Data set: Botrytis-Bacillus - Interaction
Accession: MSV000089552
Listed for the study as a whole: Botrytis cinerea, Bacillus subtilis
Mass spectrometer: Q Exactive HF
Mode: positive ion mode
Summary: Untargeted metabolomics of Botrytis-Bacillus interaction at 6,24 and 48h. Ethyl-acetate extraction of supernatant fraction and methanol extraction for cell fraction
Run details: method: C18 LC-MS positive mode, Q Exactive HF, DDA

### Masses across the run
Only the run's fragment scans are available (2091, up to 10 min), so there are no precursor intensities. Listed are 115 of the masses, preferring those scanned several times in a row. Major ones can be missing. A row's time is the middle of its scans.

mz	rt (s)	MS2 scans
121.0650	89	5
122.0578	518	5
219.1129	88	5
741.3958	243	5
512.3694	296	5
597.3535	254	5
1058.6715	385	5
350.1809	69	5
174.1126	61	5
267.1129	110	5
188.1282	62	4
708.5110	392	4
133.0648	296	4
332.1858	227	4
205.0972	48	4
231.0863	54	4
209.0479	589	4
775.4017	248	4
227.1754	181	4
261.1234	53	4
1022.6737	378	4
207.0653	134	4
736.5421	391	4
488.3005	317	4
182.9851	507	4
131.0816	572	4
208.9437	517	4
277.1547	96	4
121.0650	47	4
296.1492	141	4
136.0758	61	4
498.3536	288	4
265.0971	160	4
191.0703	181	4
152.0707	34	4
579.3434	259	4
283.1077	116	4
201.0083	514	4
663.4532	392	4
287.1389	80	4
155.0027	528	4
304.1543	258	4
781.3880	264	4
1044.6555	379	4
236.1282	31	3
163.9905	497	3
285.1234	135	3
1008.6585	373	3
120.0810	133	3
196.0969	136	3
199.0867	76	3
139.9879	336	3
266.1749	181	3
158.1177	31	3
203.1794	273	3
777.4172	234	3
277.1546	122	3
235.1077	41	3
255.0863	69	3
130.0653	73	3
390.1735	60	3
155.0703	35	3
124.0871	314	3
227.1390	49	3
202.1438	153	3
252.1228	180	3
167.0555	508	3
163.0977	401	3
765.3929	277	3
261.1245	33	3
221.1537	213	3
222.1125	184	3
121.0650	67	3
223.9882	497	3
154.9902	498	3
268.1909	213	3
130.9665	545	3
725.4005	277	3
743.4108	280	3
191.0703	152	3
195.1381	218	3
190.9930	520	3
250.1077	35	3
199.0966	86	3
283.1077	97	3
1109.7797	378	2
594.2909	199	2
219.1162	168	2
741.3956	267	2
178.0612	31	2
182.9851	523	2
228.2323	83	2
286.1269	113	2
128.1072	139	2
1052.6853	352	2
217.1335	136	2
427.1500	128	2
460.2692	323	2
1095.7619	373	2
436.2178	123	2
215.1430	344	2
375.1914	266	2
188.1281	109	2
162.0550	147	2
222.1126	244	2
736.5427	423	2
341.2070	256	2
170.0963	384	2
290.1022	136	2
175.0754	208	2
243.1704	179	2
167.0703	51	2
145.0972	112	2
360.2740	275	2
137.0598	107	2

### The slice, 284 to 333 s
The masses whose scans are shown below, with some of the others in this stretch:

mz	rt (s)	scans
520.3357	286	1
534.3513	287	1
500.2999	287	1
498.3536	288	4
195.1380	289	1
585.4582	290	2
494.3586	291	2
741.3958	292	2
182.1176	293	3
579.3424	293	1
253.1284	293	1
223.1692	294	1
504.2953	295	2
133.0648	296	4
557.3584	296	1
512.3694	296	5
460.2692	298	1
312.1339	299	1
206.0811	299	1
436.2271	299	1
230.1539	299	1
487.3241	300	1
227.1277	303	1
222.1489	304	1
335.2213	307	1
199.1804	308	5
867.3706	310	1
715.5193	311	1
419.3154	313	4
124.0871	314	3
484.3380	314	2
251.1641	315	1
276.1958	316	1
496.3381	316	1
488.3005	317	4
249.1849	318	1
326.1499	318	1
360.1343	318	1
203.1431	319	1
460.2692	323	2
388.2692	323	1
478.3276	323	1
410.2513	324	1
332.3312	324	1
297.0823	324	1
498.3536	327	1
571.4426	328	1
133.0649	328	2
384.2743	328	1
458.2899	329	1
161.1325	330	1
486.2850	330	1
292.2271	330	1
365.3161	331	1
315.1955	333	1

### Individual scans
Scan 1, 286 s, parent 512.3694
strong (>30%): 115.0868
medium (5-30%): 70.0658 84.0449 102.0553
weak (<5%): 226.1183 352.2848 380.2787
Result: Composition C27H50N3O6+; not identified further.
Peaks: 70.0658 C4H8N+; 84.0449 C4H6NO+; 102.0553 C4H8NO2+; 115.0868 C5H11N2O+

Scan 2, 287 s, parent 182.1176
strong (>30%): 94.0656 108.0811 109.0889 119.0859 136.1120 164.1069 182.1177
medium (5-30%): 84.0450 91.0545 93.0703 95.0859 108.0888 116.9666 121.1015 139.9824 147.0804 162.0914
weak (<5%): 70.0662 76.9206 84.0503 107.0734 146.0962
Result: Composition C10H16NO2+; not identified further.
Peaks: 70.0662 C4H8N+; 84.0450 C4H6NO+ loss of C6H10O; 91.0545 C7H7+ loss of C3H9NO2; 93.0703 C7H9+ loss of C3H7NO2; 94.0656 C6H8N+ loss of C4H8O2; 95.0859 C7H11+ loss of C3H5NO2; 108.0811 C7H10N+ loss of C3H6O2; 119.0859 C9H11+ loss of CH5NO2; 121.1015 C9H13+ loss of CH3NO2; 136.1120 C9H14N+ loss of CH2O2; 146.0962 C10H12N+ loss of 2 H2O; 147.0804 C10H11O+ loss of H2O + NH3; 164.1069 C10H14NO+ loss of H2O; 182.1177 C10H16NO2+ (precursor)

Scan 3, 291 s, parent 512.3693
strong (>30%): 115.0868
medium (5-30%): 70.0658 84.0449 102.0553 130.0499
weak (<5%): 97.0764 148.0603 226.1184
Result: Composition C27H50N3O6+; not identified further.
Peaks: 70.0658 C4H8N+; 84.0449 C4H6NO+; 102.0553 C4H8NO2+; 115.0868 C5H11N2O+; 130.0499 C5H8NO3+

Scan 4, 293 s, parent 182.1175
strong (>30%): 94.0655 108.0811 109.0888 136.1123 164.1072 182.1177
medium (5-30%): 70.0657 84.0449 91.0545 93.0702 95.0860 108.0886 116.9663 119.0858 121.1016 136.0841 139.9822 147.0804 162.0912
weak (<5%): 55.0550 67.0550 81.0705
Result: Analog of 2-Hydroxy-N-phenylpropanamide (CC(O)C(=O)Nc1ccccc1); mass difference +16.0313, +CH4. Likely C10H15NO2, observed as [M+H]+. The formula is firmer than the structure.
Peaks: 91.0545 C7H7+ loss of C3H9NO2; 93.0702 C7H9+ loss of C3H7NO2; 94.0655 C6H8N+ loss of C4H8O2; 95.0860 C7H11+ loss of C3H5NO2; 108.0811 C7H10N+ loss of C3H6O2; 119.0858 C9H11+ loss of CH5NO2; 121.1016 C9H13+ loss of CH3NO2; 136.1123 C9H14N+ loss of CH2O2; 164.1072 C10H14NO+ loss of H2O; 182.1177 C10H16NO2+ (precursor)

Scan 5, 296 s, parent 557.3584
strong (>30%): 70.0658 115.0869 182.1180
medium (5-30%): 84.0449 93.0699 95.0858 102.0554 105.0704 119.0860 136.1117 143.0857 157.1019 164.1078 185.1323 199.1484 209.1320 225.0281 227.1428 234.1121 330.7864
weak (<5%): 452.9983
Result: Ranked ion formulas (unconfirmed): C32H49N2O6+ 0.66. If C32H49N2O6+: fragments: 234.1121 C13H16NO3+, 227.1428 C16H19O+, 209.1320 C16H17+, 199.1484 C15H19+, 185.1323 C14H17+, 182.1180 C10H16NO2+, 164.1078 C10H14NO+, 157.1019 C12H13+, 143.0857 C11H11+, 136.1117 C9H14N+, 119.0860 C9H11+, 115.0869 C5H11N2O+, 105.0704 C8H9+, 102.0554 C4H8NO2+, 95.0858 C7H11+, 93.0699 C7H9+, 84.0449 C4H6NO+, 70.0658 C4H8N+. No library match.

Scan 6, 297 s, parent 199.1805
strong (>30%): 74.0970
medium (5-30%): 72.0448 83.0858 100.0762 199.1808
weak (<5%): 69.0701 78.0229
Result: Ion C11H23N2O+, likely [M+H]+ of C11H22N2O; structure open. Likely class: Organic carbonic acids and derivatives.
Peaks: 72.0448 C3H6NO+; 74.0970 C4H12N+; 83.0858 C6H11+; 100.0762 C5H10NO+ loss of C6H13N; 199.1808 C11H23N2O+ (precursor)
Candidates for C11H22N2O [M+H]+, with the chance of each: 3-cyclohexyl-1,1-diethylurea, CCN(CC)C(=O)NC1CCCCC1 0.20; none of these 0.80

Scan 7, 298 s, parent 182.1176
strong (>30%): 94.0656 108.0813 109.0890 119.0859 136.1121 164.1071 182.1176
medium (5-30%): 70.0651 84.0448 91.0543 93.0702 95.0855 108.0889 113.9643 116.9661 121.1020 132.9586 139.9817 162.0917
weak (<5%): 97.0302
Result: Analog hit: 2-Hydroxy-N-phenylpropanamide | CC(O)C(=O)Nc1ccccc1 | [M+H]+ | delta +16.0313 | +CH4. Formula C10H15NO2, [M+H]+. Treat the relationship as a lead only.
Peaks: 91.0543 C7H7+ loss of C3H9NO2; 93.0702 C7H9+ loss of C3H7NO2; 94.0656 C6H8N+ loss of C4H8O2; 95.0855 C7H11+ loss of C3H5NO2; 108.0813 C7H10N+ loss of C3H6O2; 119.0859 C9H11+ loss of CH5NO2; 121.1020 C9H13+ loss of CH3NO2; 136.1121 C9H14N+ loss of CH2O2; 164.1071 C10H14NO+ loss of H2O; 182.1176 C10H16NO2+ (precursor)

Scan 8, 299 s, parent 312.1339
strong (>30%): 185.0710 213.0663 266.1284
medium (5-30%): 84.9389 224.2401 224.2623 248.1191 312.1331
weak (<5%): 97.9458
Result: Ion C17H18N3O3+, likely [M+H]+ of C17H17N3O3; structure open.
Peaks: 185.0710 C11H9N2O+; 213.0663 C12H9N2O2+ loss of C5H9NO; 248.1191 C16H14N3+ loss of CH2O2 + H2O; 266.1284 C16H16N3O+ loss of CH2O2; 312.1331 C17H18N3O3+ (precursor)
Candidates for C17H17N3O3 [M+H]+, with the chance of each: CC(C)C(NC(=O)c1cc2c(cn1)[nH]c1ccccc12)C(=O)O 0.31; CC(C)C(NC(=O)c1nccc2c1[nH]c1ccccc12)C(=O)O (in silico) 0.09; none of these 0.60

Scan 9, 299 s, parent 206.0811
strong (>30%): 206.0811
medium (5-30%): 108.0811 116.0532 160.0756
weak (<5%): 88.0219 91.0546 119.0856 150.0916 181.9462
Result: Ion formula probably C11H12NO3+. The call may need more than this one scan.
Peaks: 91.0546 C7H7+; 108.0811 C7H10N+ loss of C4H2O3; 119.0856 C9H11+ loss of C2HNO3; 150.0916 C9H12NO+ loss of C2O2; 160.0756 C10H10NO+ loss of CH2O2; 206.0811 C11H12NO3+ (precursor)

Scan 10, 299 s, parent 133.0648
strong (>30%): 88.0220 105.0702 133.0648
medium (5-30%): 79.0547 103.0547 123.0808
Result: Composition C9H9O+; not identified further.
Peaks: 79.0547 C6H7+ loss of C3H2O; 103.0547 C8H7+ loss of CH2O; 105.0702 C8H9+ loss of CO; 133.0648 C9H9O+ (precursor)

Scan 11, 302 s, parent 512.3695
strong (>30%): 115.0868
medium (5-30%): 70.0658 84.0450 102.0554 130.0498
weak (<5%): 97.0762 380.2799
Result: Composition C27H50N3O6+; not identified further. Likely class: Carboxylic acids and derivatives.
Peaks: 70.0658 C4H8N+; 84.0450 C4H6NO+; 102.0554 C4H8NO2+; 115.0868 C5H11N2O+; 130.0498 C5H8NO3+

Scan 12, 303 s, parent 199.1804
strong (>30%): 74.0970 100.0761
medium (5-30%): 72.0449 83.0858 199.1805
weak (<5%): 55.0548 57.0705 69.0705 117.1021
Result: Ion C11H23N2O+, likely [M+H]+ of C11H22N2O; structure open. Likely class: Organic carbonic acids and derivatives.
Peaks: 72.0449 C3H6NO+; 74.0970 C4H12N+; 83.0858 C6H11+; 100.0761 C5H10NO+ loss of C6H13N; 199.1805 C11H23N2O+ (precursor)
Candidates for C11H22N2O [M+H]+, with the chance of each: 3-cyclohexyl-1,1-diethylurea, CCN(CC)C(=O)NC1CCCCC1 0.20; none of these 0.80

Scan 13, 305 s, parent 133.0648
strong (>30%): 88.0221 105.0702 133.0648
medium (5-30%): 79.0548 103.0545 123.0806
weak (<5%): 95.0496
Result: Composition C9H9O+; not identified further.
Peaks: 79.0548 C6H7+ loss of C3H2O; 95.0496 C6H7O+ loss of C3H2; 103.0545 C8H7+ loss of CH2O; 105.0702 C8H9+ loss of CO; 133.0648 C9H9O+ (precursor)

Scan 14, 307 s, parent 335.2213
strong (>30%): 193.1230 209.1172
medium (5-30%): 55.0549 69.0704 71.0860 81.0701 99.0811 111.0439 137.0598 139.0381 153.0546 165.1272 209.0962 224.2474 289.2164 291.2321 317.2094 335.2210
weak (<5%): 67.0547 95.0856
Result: Composition C20H31O4+; not identified further.
Peaks: 55.0549 C4H7+; 67.0547 C5H7+; 69.0704 C5H9+; 71.0860 C5H11+; 81.0701 C6H9+; 95.0856 C7H11+; 99.0811 C6H11O+; 111.0439 C6H7O2+; 137.0598 C8H9O2+; 153.0546 C8H9O3+; 165.1272 C11H17O+; 193.1230 C12H17O2+; 209.1172 C12H17O3+; 289.2164 C19H29O2+ loss of CH2O2; 291.2321 C19H31O2+ loss of CO2; 335.2210 C20H31O4+ (precursor)

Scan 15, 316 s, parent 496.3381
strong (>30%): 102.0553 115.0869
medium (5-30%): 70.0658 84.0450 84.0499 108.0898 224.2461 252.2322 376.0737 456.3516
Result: Ion formula probably C26H46N3O6+.
Peaks: 70.0658 C4H8N+; 84.0450 C4H6NO+; 102.0553 C4H8NO2+; 115.0869 C5H11N2O+; 252.2322 C16H30NO+

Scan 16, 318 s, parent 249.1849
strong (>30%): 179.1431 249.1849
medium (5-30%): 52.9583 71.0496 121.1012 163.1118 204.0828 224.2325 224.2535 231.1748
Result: Composition C16H25O2+; not identified further.
Peaks: 71.0496 C4H7O+; 121.1012 C9H13+; 163.1118 C11H15O+ loss of C5H10O; 179.1431 C12H19O+ loss of C4H6O; 231.1748 C16H23O+ loss of H2O; 249.1849 C16H25O2+ (precursor)

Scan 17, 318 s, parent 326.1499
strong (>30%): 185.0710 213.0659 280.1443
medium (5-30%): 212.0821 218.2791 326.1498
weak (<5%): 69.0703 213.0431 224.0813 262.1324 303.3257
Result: Ion C18H20N3O3+, likely [M+H]+ of C18H19N3O3; structure open.
Peaks: 185.0710 C11H9N2O+; 212.0821 C12H10N3O+; 213.0659 C12H9N2O2+; 280.1443 C17H18N3O+ loss of CH2O2; 326.1498 C18H20N3O3+ (precursor)
Candidates for C18H19N3O3 [M+H]+, with the chance of each: CCC(C)C(NC(=O)c1cc2c(cn1)[nH]c1ccccc12)C(=O)O 0.05; CC(C)CC(NC(=O)c1nccc2c1[nH]c1ccccc12)C(=O)O (in silico) 0.04; CC(C)CC(NC(=O)c1cc2c(cn1)[nH]c1ccccc12)C(=O)O 0.03; none of these 0.88

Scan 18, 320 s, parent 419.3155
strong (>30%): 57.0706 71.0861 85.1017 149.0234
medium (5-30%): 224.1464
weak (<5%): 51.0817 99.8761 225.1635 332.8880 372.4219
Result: Composition C26H43O4+; not identified further. Likely class: Benzene and substituted derivatives.
Peaks: 57.0706 C4H9+; 71.0861 C5H11+; 85.1017 C6H13+; 149.0234 C8H5O3+; 225.1635 C17H21+

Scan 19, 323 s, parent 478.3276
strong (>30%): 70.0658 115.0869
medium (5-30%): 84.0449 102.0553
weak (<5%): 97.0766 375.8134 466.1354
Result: Ranked ion formulas (unconfirmed): C26H44N3O5+ 0.50. Top candidate: [M+H]+ of C26H43N3O5. If C26H44N3O5+: peaks explained: 115.0869 C5H11N2O+, 102.0553 C4H8NO2+, 84.0449 C4H6NO+, 70.0658 C4H8N+. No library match.

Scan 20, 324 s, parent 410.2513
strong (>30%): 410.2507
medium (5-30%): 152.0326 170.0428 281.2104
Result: Composition C20H37NNaO6+; not identified further.
Peaks: 152.0326 C5H7NNaO3+; 170.0428 C5H9NNaO4+; 410.2507 C20H37NNaO6+ (precursor)
Candidates for C20H37NO6 [M+Na]+, with the chance of each: CCCCCCCCCCCCC(O)CC(=O)NC(CCC(=O)O)C(=O)O (in silico) 0.13; none of these 0.87

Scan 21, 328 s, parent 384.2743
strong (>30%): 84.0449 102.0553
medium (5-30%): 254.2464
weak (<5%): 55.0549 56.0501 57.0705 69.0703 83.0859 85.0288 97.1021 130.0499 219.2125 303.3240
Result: Tentative: FA 16:1 amide of glutamic acid (C21H37NO5, [M+H]+).
Peaks: 55.0549 C4H7+; 56.0501 C3H6N+; 57.0705 C4H9+; 69.0703 C5H9+; 83.0859 C6H11+; 84.0449 C4H6NO+; 85.0288 C4H5O2+; 97.1021 C7H13+; 102.0553 C4H8NO2+; 130.0499 C5H8NO3+

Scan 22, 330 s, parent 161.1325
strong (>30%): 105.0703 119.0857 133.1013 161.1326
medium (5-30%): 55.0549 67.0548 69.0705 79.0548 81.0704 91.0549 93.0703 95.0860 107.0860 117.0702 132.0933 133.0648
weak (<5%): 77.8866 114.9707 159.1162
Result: Composition C12H17+; not identified further.
Peaks: 55.0549 C4H7+; 67.0548 C5H7+ loss of C7H10; 69.0705 C5H9+ loss of C7H8; 79.0548 C6H7+ loss of C6H10; 81.0704 C6H9+ loss of C6H8; 91.0549 C7H7+ loss of C5H10; 93.0703 C7H9+ loss of C5H8; 95.0860 C7H11+ loss of C5H6; 105.0703 C8H9+ loss of C4H8; 107.0860 C8H11+ loss of C4H6; 117.0702 C9H9+ loss of C3H8; 119.0857 C9H11+ loss of C3H6; 133.1013 C10H13+ loss of C2H4; 161.1326 C12H17+ (precursor)

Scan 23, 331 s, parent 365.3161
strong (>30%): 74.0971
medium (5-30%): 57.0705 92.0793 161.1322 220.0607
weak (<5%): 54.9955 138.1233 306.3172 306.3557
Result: Composition C22H41N2O2+; not identified further.
Peaks: 57.0705 C4H9+; 74.0971 C4H12N+; 161.1322 C12H17+; 306.3172 C21H40N+ loss of CHNO2

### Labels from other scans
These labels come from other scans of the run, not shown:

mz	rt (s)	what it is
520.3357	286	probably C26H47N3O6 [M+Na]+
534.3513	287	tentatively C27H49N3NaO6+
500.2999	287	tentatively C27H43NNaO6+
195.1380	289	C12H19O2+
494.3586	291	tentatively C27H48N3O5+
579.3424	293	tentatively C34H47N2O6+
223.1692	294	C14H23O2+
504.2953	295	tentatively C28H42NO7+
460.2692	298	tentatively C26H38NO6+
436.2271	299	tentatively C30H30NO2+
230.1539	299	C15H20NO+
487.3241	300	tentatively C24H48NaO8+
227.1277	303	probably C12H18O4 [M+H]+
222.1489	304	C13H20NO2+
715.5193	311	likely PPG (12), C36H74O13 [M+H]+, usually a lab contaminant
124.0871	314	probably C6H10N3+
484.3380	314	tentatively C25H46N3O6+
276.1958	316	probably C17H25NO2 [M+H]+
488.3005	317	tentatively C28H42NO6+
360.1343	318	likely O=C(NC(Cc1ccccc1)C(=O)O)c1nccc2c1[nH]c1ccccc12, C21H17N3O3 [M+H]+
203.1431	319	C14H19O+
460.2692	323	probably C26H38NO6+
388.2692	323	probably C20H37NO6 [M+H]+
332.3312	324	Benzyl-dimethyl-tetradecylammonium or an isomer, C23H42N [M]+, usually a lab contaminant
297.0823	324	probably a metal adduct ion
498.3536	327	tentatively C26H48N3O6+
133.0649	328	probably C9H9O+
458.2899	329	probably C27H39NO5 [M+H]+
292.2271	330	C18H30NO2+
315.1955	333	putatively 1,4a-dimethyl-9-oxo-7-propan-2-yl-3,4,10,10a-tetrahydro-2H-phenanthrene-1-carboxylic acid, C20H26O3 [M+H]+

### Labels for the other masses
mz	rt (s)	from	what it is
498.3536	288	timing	probably [M+H]+ of the molecule that gives 520.3357 (C26H47N3O6)
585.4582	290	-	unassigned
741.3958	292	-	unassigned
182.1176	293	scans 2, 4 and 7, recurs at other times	probably C10H15NO2 [M+H]+ (perhaps background, or a peak's tail)
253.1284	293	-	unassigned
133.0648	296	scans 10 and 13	C9H9O+
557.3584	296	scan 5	unassigned
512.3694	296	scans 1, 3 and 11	C27H50N3O6+
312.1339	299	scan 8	probably C17H17N3O3 [M+H]+
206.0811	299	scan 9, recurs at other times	tentatively C11H12NO3+ (perhaps background, or a peak's tail)
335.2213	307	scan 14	C20H31O4+
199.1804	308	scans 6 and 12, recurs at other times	probably C11H22N2O [M+H]+ (perhaps background, or a peak's tail)
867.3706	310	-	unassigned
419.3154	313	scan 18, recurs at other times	C26H43O4+ (perhaps background, or a peak's tail)
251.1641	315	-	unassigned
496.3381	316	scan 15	tentatively C26H46N3O6+
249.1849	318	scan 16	C16H25O2+
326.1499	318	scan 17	probably C18H19N3O3 [M+H]+
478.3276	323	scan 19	unassigned
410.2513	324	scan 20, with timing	probably [M+Na]+ of the molecule that gives 388.2692 (C20H37NO6)
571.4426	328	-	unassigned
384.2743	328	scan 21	tentatively FA 16:1 amide of glutamic acid or an isomer, C21H37NO5 [M+H]+
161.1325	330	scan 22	C12H17+
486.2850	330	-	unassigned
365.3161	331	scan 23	C22H41N2O2+

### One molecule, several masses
- At 286 s, 2 masses probably come from one molecule, C26H47N3O6: 520.3357 [M+Na]+ and 498.3536 [M+H]+.
- At 323 s, 2 masses probably come from one molecule, C20H37NO6: 388.2692 [M+H]+ and 410.2513 [M+Na]+.